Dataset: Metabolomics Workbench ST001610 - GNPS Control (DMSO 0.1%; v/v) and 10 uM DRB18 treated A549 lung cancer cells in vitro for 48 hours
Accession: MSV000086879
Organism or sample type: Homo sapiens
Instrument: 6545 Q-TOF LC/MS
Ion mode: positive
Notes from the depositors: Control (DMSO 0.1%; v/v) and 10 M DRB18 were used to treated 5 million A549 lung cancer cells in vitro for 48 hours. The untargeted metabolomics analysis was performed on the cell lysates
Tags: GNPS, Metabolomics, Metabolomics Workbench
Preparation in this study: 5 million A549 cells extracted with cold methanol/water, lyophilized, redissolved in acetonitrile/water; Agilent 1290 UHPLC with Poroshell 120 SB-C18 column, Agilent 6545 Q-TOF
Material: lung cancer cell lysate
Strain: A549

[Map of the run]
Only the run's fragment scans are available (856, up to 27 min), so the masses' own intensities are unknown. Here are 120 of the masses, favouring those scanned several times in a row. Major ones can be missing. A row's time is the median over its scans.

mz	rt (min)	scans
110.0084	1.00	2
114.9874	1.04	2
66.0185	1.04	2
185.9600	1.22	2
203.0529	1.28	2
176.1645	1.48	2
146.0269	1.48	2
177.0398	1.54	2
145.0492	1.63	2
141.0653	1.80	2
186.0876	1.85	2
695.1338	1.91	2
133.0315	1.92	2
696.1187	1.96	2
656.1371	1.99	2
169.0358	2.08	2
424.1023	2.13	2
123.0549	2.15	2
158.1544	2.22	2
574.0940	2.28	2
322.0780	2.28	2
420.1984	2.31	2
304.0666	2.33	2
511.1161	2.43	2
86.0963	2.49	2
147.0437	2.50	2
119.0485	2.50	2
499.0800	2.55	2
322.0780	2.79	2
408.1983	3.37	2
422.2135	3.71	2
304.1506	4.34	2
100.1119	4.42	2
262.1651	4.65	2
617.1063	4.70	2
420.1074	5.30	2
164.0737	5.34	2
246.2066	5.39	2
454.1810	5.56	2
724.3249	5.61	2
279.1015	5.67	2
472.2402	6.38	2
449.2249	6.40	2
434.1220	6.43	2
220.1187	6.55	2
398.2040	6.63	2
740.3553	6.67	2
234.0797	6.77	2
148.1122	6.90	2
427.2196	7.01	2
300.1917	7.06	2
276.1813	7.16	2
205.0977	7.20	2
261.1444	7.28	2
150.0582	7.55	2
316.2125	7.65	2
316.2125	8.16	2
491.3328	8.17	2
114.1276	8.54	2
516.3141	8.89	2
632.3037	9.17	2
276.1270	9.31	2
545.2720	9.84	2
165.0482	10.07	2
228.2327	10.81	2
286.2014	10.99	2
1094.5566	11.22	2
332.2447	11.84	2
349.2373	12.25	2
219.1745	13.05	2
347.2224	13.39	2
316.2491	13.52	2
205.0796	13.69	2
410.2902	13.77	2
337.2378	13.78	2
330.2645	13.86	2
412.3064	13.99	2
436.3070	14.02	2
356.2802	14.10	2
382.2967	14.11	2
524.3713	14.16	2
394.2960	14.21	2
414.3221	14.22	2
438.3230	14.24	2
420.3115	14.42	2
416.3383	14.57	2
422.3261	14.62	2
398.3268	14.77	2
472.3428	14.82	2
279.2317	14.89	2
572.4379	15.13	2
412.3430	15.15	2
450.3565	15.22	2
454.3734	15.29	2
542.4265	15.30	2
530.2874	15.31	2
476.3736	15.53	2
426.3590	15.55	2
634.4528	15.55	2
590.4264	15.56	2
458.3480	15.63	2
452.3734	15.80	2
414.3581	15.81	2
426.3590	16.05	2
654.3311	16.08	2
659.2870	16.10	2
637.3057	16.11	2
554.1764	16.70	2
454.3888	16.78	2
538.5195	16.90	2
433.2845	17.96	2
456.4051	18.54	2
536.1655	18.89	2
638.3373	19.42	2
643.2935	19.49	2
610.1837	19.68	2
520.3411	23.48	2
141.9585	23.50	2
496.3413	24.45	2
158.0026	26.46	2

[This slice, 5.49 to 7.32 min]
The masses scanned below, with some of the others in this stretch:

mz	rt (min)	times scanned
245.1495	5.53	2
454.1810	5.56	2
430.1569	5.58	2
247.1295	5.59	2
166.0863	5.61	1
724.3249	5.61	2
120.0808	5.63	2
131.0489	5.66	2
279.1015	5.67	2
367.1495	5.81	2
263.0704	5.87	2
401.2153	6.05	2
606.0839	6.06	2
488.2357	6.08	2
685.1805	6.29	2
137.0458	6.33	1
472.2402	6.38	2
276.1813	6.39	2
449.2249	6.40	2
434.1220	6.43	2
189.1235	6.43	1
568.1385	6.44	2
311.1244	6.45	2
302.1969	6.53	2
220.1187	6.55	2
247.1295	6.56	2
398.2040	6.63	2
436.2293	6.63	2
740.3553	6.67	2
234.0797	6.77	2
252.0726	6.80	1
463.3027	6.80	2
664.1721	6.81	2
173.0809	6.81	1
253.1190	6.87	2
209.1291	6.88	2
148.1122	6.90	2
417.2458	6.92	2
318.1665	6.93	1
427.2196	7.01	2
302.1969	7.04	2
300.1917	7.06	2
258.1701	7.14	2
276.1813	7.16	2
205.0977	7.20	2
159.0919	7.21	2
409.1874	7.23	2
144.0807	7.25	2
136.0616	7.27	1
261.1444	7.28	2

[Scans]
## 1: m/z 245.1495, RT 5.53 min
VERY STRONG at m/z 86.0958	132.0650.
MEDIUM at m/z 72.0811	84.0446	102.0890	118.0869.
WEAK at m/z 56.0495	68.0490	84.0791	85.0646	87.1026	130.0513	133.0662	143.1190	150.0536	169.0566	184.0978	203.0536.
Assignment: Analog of Leucylproline (CC(C)CC(N)C(=O)N1CCCC1C(=O)O); mass difference +15.9949, +O. So [M+H]+ of C11H20N2O4. Treat the relationship as a lead only.
Peaks:
  132.0650 = C5H10NO3+
  118.0869 = C5H12NO2+
  86.0958 = C5H12N+
  85.0646 = C5H9O+
  84.0446 = C4H6NO+
  72.0811 = C4H10N+

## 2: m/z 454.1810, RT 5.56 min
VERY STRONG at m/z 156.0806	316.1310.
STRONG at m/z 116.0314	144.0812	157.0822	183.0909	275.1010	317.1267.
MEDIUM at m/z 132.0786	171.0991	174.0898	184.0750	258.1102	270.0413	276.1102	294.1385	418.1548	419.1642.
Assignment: Likely formula C20H27N3O9 ([M+H]+, ion C20H28N3O9+). This scan alone may not settle the call.
Peaks:
  317.1267 = C17H19NO5+•
  316.1310 = C18H20O5+•
  276.1102 = C14H16N2O4+•
  275.1010 = C14H15N2O4+
  258.1102 = C12H18O6+•
  184.0750 = C12H10NO+
  183.0909 = C12H11N2+
  156.0806 = C11H10N+
  144.0812 = C10H10N+

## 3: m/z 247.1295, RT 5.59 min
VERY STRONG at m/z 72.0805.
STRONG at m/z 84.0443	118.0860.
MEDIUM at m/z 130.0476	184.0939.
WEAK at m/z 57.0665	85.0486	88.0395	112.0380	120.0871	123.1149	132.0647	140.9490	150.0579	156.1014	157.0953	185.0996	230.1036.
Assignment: Losses from the precursor: C5H7NO3 to 118.0860. Tentative formulas, best first: C10H19N2O5+ 0.73. Top candidate: [M+H]+ of C10H18N2O5. Assuming C10H19N2O5+: fragment formulas: 156.1014 C8H14NO2+, 132.0647 C5H10NO3+, 118.0860 C5H12NO2+, 88.0395 C3H6NO2+, 84.0443 C4H6NO+, 72.0805 C4H10N+. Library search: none.

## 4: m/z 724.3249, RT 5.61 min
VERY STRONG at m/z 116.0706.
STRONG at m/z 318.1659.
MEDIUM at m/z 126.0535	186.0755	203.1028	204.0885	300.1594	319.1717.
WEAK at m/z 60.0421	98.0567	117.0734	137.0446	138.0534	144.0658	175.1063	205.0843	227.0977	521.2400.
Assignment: Fragments with one fitting formula: 144.0658 C6H10NO3+, 116.0706 C5H10NO2+. No confident formula. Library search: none.

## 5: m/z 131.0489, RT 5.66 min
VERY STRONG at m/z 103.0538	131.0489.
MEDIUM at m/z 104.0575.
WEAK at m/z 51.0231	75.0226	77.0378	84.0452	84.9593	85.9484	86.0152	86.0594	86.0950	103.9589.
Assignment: The ion is C9H7O+.
Peaks:
  131.0489 = C9H7O+ precursor
  103.0538 = C8H7+ loss of CO
  77.0378 = C6H5+ loss of C3H2O
  51.0231 = C4H3+ loss of C5H4O

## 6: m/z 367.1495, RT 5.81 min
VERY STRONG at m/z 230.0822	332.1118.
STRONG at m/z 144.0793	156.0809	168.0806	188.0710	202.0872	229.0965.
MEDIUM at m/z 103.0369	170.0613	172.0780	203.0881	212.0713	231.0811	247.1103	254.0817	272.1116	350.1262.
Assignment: [M+H]+ of C17H22N2O7; probably 1-beta-D-Glucopyranosyl-L-tryptophan, NC(Cc1cn(C2OC(CO)C(O)C(O)C2O)c2ccccc12)C(=O)O or a near isomer.
Peaks:
  332.1118 = C17H18NO6+ loss of H2O + NH3
  272.1116 = C12H18NO6+ loss of C5H5NO
  254.0817 = C15H12NO3+
  230.0822 = C13H12NO3+
  229.0965 = C13H13N2O2+
  202.0872 = C12H12NO2+
  188.0710 = C11H10NO2+
  168.0806 = C12H10N+
  156.0809 = C11H10N+

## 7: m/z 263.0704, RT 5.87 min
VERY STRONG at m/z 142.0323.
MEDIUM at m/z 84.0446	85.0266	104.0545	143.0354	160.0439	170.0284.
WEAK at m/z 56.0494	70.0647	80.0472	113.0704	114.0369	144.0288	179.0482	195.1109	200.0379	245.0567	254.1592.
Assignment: Likely formula C9H14N2O5S ([M+H]+, ion C9H15N2O5S+). This scan alone may not settle the call.
Peaks:
  200.0379 = C8H10NO3S+ loss of CH5NO2
  179.0482 = C5H11N2O3S+ loss of C4H4O2
  144.0288 = C5H6NO4+
  142.0323 = C6H8NOS+
  114.0369 = C5H8NS+
  113.0704 = C5H9N2O+
  84.0446 = C4H6NO+
  70.0647 = C4H8N+
  56.0494 = C3H6N+

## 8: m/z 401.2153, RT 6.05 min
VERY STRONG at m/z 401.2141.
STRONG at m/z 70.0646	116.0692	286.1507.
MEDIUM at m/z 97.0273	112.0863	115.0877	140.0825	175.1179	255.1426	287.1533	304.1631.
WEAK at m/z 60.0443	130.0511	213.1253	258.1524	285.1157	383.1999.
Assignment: Likely formula C16H28N6O6 ([M+H]+, ion C16H29N6O6+). This scan alone may not settle the call.
Peaks:
  401.2141 = C16H29N6O6+ precursor
  286.1507 = C11H20N5O4+
  213.1253 = C13H15N3+•
  175.1179 = C6H15N4O2+
  140.0825 = C6H10N3O+
  112.0863 = C5H10N3+
  70.0646 = C4H8N+
  60.0443 = C2H6NO+

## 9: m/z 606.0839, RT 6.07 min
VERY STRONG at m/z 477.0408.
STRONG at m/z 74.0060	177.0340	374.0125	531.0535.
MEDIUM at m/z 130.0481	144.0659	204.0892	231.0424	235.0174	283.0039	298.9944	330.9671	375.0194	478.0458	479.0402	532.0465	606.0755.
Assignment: Losses from the precursor: C5H7NO3 to 477.0408. Fragments with one fitting formula: 144.0659 C6H10NO3+. No confident formula. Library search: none.

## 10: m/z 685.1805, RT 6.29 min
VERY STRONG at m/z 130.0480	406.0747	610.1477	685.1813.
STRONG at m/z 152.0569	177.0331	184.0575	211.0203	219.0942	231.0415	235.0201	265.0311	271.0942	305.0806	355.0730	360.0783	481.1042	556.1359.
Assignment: Losses from the precursor: C2H5NO2 to 610.1477, C5H7NO3 to 556.1359. No confident formula. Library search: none.

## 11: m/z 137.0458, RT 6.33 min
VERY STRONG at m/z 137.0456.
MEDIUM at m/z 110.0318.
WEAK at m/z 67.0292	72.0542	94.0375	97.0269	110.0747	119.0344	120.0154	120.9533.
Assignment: [M+H]+ of C5H4N4O; best candidate, uncertain: Allopurinol, Oc1ncnc2n[nH]cc12.

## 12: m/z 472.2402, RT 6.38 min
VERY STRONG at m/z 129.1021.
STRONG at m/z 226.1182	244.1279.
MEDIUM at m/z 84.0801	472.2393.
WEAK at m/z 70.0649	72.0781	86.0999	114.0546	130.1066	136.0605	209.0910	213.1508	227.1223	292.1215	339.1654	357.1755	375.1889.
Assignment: [M+H]+ of C20H33N5O8; a weak lead is CC(=O)NC(C)C(=O)NC(CC(=O)O)C(=O)NC(CCCCN)C(=O)N1CCCC1C(=O)O or something close to it. Likely class: Carboxylic acids and derivatives.
Peaks:
  472.2393 = C20H34N5O8+ precursor
  357.1755 = C15H25N4O6+
  339.1654 = C15H23N4O5+
  244.1279 = C10H18N3O4+
  226.1182 = C10H16N3O3+
  209.0910 = C10H13N2O3+
  129.1021 = C6H13N2O+
  114.0546 = C5H8NO2+
  84.0801 = C5H10N+
  70.0649 = C4H8N+

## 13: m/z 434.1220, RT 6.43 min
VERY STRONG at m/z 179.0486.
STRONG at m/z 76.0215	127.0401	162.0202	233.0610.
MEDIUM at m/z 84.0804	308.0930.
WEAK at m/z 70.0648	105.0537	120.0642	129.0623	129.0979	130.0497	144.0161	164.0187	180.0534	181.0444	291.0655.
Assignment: Likely formula C16H23N3O9S ([M+H]+, ion C16H24N3O9S+).
Peaks:
  308.0930 = C15H18NO4S+
  291.0655 = C10H15N2O6S+
  233.0610 = C4H13N2O9+
  181.0444 = C4H9N2O6+
  164.0187 = C4H6NO6+
  130.0497 = C5H8NO3+
  105.0537 = C4H9O3+
  84.0804 = C5H10N+
  76.0215 = C2H6NS+
  70.0648 = C4H8N+

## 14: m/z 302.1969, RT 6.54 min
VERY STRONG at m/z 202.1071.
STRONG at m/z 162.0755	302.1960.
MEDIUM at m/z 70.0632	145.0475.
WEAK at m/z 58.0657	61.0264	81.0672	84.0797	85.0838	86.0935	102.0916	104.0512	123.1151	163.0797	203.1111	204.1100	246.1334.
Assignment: Likely formula C15H27NO5 ([M+H]+, ion C15H28NO5+). This scan alone may not settle the call.
Peaks:
  302.1960 = C15H28NO5+ precursor
  246.1334 = C11H20NO5+ loss of C4H8
  202.1071 = C9H16NO4+
  162.0755 = C6H12NO4+
  102.0916 = C5H12NO+
  58.0657 = C3H8N+
Possible structures for C15H27NO5 [M+H]+ (probability):
  CC1(C)CC(O)CC(C)(C)N1CCOC(=O)CCOC=O 17%
  CC1(C)CC(O)CC(C)(C)N1CCOC(=O)CCC(=O)O 16%
  none of these 67%

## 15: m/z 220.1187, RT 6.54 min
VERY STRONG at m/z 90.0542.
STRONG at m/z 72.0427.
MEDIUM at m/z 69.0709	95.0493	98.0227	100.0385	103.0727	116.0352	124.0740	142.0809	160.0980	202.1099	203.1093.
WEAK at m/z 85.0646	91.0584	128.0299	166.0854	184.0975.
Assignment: The ion is C9H18NO5+. This ion alone may not settle the call.

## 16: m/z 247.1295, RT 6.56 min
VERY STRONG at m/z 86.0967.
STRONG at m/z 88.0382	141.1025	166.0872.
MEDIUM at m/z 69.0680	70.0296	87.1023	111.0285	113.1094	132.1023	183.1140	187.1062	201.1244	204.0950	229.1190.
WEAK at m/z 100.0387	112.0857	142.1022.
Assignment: Losses from the precursor: H2O to 229.1190, CH2O2 to 201.1244, CH2O2 + H2O to 183.1140. Tentative formulas, best first: C10H19N2O5+ 0.70. Top candidate: [M+H]+ of C10H18N2O5. Assuming C10H19N2O5+: assigned product ions: 229.1190 C10H17N2O4+, 187.1062 C8H15N2O3+, 141.1025 C7H13N2O+, 132.1023 C6H14NO2+, 111.0285 C2H7O5+, 100.0387 C4H6NO2+, 88.0382 C3H6NO2+, 86.0967 C5H12N+, 70.0296 C3H4NO+. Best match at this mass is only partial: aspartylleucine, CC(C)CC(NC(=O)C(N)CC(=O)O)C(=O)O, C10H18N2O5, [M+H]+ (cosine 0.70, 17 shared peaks).

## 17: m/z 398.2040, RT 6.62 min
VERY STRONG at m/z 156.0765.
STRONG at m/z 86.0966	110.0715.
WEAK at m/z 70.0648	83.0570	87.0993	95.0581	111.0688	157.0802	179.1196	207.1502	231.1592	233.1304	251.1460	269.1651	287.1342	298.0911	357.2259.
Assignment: [M+H]+ of C17H27N5O6; a weak lead is CC(C)CC(NC(=O)C(N)CCC(=O)O)C(=O)NC(Cc1cnc[nH]1)C(=O)O or something close to it.
Peaks:
  287.1342 = C11H19N4O5+
  156.0765 = C6H10N3O2+
  110.0715 = C5H8N3+
  86.0966 = C5H12N+
  70.0648 = C4H8N+

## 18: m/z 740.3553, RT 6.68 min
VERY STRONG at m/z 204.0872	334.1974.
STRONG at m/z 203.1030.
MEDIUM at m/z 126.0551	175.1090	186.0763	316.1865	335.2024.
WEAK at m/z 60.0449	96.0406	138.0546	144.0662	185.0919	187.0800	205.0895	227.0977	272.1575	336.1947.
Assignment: Fragments with one fitting formula: 144.0662 C6H10NO3+, 126.0551 C6H8NO2+. No confident formula. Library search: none.

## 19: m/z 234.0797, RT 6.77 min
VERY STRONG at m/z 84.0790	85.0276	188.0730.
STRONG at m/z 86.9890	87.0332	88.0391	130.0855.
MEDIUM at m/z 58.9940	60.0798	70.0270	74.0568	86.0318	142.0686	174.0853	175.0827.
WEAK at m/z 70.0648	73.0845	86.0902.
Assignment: Likely formula C9H15NO4S ([M+H]+, ion C9H16NO4S+).
Peaks:
  188.0730 = C8H14NO2S+ loss of CH2O2
  142.0686 = C7H12NS+ loss of C2H4O4
  130.0855 = C6H12NO2+
  88.0391 = C3H6NO2+
  86.9890 = C3H3OS+
  85.0276 = C4H5O2+
  70.0648 = C4H8N+
  60.0798 = C3H10N+
  58.9940 = C2H3S+
Possible structures for C9H15NO4S [M+H]+ (probability):
  CC(C)CC1(C(=O)O)NC(C(=O)O)CS1 (in silico) 16%
  none of these 84%

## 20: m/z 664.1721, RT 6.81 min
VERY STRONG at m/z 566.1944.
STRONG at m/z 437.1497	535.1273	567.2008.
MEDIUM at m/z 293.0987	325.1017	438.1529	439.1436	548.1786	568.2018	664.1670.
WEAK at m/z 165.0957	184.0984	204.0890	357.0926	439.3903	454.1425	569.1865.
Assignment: Losses from the precursor: H3PO4 to 566.1944, C5H7NO3 to 535.1273. No confident formula. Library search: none.

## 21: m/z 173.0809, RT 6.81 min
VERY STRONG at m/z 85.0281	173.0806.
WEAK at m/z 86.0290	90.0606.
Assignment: Likely formula C8H12O4 ([M+H]+, ion C8H13O4+).
Peaks:
  173.0806 = C8H13O4+ precursor
  85.0281 = C4H5O2+ loss of C4H8O2

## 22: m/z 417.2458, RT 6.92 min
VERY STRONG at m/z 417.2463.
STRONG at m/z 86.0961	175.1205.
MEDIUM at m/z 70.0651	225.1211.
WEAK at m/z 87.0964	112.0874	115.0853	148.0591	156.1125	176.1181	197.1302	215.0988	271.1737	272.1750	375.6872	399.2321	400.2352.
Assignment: Likely formula C17H32N6O6 ([M+H]+, ion C17H33N6O6+). Likely class: Polypeptides.
Peaks:
  417.2463 = C17H33N6O6+ precursor
  399.2321 = C17H31N6O5+ loss of H2O
  272.1750 = C16H22N3O+
  215.0988 = C4H15N4O6+
  176.1181 = C10H14N3+
  156.1125 = C7H14N3O+
  112.0874 = C5H10N3+
  86.0961 = C5H12N+
  70.0651 = C4H8N+

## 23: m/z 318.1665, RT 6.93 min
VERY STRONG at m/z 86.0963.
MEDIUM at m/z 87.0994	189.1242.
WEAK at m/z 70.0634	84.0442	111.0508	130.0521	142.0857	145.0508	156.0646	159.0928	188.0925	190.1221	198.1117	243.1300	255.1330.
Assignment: Likely formula C13H23N3O6 ([M+H]+, ion C13H24N3O6+). Likely class: Carboxylic acids and derivatives.
Peaks:
  190.1221 = C12H16NO+
  189.1242 = C8H17N2O3+
  188.0925 = C8H14NO4+
  86.0963 = C5H12N+
  84.0442 = C4H6NO+
Possible structures for C13H23N3O6 [M+H]+ (probability):
  gamma-Glu-Leu-Gly, CC(C)CC(NC(=O)CCC(N)C(=O)O)C(=O)NCC(=O)O 15%
  CCC(C)C(NC(=O)CCC(N)C(=O)O)C(=O)NCC(=O)O (in silico) 10%
  none of these 75%

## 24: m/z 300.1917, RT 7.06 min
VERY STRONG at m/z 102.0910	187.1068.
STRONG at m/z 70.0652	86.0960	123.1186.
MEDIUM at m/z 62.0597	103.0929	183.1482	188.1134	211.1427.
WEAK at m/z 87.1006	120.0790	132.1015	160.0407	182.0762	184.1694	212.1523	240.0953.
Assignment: Likely formula C14H25N3O4 ([M+H]+, ion C14H26N3O4+).
Peaks:
  211.1427 = C11H19N2O2+ loss of C3H7NO2
  187.1068 = C8H15N2O3+
  184.1694 = C11H22NO+
  183.1482 = C10H19N2O+
  132.1015 = C6H14NO2+
  102.0910 = C5H12NO+
  86.0960 = C5H12N+
  70.0652 = C4H8N+
  62.0597 = C2H8NO+
Possible structures for C14H25N3O4 [M+H]+ (probability):
  Ile-Pro-Ala, CCC(C)C(N)C(=O)N1CCCC1C(=O)NC(C)C(=O)O 17%
  Leu-Pro-Ala, CC(C)CC(N)C(=O)N1CCCC1C(=O)NC(C)C(=O)O 3%
  none of these 80%

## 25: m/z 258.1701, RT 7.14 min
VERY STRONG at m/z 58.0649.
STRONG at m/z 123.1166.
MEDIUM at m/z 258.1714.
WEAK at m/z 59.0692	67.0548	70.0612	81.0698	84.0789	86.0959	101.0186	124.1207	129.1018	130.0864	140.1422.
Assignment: Likely formula C13H23NO4 ([M+H]+, ion C13H24NO4+).
Peaks:
  258.1714 = C13H24NO4+ precursor
  123.1166 = C9H15+
  86.0959 = C5H12N+
  81.0698 = C6H9+
  58.0649 = C3H8N+
Possible structures for C13H23NO4 [M+H]+ (probability):
  4-oxo-4-(2,2,6,6-tetramethylpiperidin-4-yl)oxybutanoic acid, CC1(C)CC(OC(=O)CCC(=O)O)CC(C)(C)N1 39%
  COC(=O)CC(=O)OC1CC(C)(C)NC(C)(C)C1 7%
  none of these 54%

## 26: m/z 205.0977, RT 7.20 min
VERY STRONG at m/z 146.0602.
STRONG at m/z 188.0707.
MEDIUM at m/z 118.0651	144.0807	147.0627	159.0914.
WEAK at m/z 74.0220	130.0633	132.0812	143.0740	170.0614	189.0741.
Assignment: Tryptophan, C11H12N2O2, [M+H]+, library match (level 2). SMILES c1ccc2c(CC(N)C(=O)O)c[nH]c2c1.
Peaks:
  188.0707 = C11H10NO2+ loss of NH3
  159.0914 = C10H11N2+ tryptophan immonium
  146.0602 = C9H8NO+ loss of C2H5NO
  144.0807 = C10H10N+ loss of CH3NO2
  132.0812 = C9H10N+ loss of C2H3NO2
  118.0651 = C8H8N+ loss of C3H5NO2

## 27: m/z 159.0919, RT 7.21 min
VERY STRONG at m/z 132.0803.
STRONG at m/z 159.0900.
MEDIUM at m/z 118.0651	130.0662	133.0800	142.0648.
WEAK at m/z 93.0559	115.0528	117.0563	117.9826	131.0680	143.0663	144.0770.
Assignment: Likely formula C10H10N2 ([M+H]+, ion C10H11N2+).
Peaks:
  159.0900 = C10H11N2+ precursor
  142.0648 = C10H8N+ loss of NH3
  132.0803 = C9H10N+ loss of HCN
  118.0651 = C8H8N+ loss of C2H3N
Possible structures for C10H10N2 [M+H]+ (probability):
  1,2,3,4-tetrahydropyrrolo[2,3-b]indole, c1ccc2c3c([nH]c2c1)NCC3 39%
  3-(aziridin-2-yl)-1H-indole, c1ccc2c(C3CN3)c[nH]c2c1 10%
  2-(1H-indol-3-yl)ethanimine, N=CCc1c[nH]c2ccccc12 6%
  none of these 45%

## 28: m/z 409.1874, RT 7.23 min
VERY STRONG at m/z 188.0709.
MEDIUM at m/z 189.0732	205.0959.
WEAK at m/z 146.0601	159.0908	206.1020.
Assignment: The ion is C22H25N4O4+.
Peaks:
  205.0959 = C11H13N2O2+
  188.0709 = C11H10NO2+
  146.0601 = C9H8NO+

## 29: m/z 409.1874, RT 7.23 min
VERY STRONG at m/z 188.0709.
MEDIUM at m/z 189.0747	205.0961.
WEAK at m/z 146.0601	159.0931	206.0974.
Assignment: The ion is C22H25N4O4+. Likely class: Indoles and derivatives.
Peaks:
  205.0961 = C11H13N2O2+
  188.0709 = C11H10NO2+
  146.0601 = C9H8NO+

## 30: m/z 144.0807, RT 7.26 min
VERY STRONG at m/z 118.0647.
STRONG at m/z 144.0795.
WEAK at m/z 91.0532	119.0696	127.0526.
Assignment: Best ion formula, uncertain: C10H10N+. May be an in-source fragment.
Peaks:
  144.0795 = C10H10N+ precursor
  118.0647 = C8H8N+ loss of C2H2
  91.0532 = C7H7+ loss of C3H3N

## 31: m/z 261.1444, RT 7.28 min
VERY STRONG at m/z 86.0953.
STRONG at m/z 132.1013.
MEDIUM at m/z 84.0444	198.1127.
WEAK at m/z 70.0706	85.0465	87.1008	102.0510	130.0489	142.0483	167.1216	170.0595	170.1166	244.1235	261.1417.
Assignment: [M+H]+ of gamma-Glutamylleucine (C11H20N2O5); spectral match. CC(C)CC(N=C(O)CCC(N)C(=O)O)C(=O)O Stereochemistry is not determined.
Peaks:
  261.1417 = C11H21N2O5+ precursor
  198.1127 = C10H16NO3+ loss of CH5NO2
  170.1166 = C9H16NO2+ loss of C2H5NO3
  132.1013 = C6H14NO2+
  130.0489 = C5H8NO3+
  86.0953 = C5H12N+
  84.0444 = C4H6NO+

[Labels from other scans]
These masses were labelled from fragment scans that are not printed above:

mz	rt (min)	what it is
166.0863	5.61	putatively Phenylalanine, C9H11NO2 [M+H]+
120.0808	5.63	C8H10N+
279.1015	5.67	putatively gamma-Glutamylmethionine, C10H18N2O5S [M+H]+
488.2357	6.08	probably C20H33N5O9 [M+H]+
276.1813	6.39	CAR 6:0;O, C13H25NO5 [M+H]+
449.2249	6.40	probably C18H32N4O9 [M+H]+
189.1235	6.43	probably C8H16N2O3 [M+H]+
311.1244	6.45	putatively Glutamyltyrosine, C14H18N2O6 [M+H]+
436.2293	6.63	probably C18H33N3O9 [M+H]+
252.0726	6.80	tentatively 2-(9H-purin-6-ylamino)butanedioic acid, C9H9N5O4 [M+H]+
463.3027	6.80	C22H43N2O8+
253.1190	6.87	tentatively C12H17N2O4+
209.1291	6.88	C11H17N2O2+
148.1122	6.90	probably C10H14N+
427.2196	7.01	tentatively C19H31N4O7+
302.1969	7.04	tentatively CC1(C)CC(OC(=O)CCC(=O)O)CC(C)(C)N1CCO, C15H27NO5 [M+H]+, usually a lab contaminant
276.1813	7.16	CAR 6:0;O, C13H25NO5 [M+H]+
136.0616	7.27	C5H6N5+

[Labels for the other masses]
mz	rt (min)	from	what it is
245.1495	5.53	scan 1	probably C11H20N2O4 [M+H]+
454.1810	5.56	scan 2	probably C20H27N3O9 [M+H]+
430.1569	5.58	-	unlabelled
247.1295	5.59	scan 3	unlabelled
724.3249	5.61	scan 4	unlabelled
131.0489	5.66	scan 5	C9H7O+
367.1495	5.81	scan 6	likely 1-beta-D-Glucopyranosyl-L-tryptophan or an isomer, C17H22N2O7 [M+H]+
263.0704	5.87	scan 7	probably C9H14N2O5S [M+H]+
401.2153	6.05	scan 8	probably C16H28N6O6 [M+H]+
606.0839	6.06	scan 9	unlabelled
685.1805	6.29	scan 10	unlabelled
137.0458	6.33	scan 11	tentatively Allopurinol, C5H4N4O [M+H]+
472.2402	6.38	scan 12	tentatively CC(=O)NC(C)C(=O)NC(CC(=O)O)C(=O)NC(CCCCN)C(=O)N1CCCC1C(=O)O or an isomer, C20H33N5O8 [M+H]+
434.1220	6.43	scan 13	probably C16H23N3O9S [M+H]+
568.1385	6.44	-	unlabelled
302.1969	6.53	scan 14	probably C15H27NO5 [M+H]+
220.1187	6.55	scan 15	probably C9H18NO5+
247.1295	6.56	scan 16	unlabelled
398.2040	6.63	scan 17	tentatively CC(C)CC(NC(=O)C(N)CCC(=O)O)C(=O)NC(Cc1cnc[nH]1)C(=O)O or an isomer, C17H27N5O6 [M+H]+
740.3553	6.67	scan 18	unlabelled
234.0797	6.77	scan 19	probably C9H15NO4S [M+H]+
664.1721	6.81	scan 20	unlabelled
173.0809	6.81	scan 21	probably C8H12O4 [M+H]+
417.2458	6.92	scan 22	probably C17H32N6O6 [M+H]+
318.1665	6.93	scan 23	probably C13H23N3O6 [M+H]+
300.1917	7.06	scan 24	probably C14H25N3O4 [M+H]+
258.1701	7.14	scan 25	probably C13H23NO4 [M+H]+
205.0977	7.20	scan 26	putatively Tryptophan, C11H12N2O2 [M+H]+
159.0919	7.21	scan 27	probably C10H10N2 [M+H]+
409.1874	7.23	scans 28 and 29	C22H25N4O4+
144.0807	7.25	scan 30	tentatively C10H10N+
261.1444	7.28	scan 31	putatively gamma-Glutamylleucine or an isomer, C11H20N2O5 [M+H]+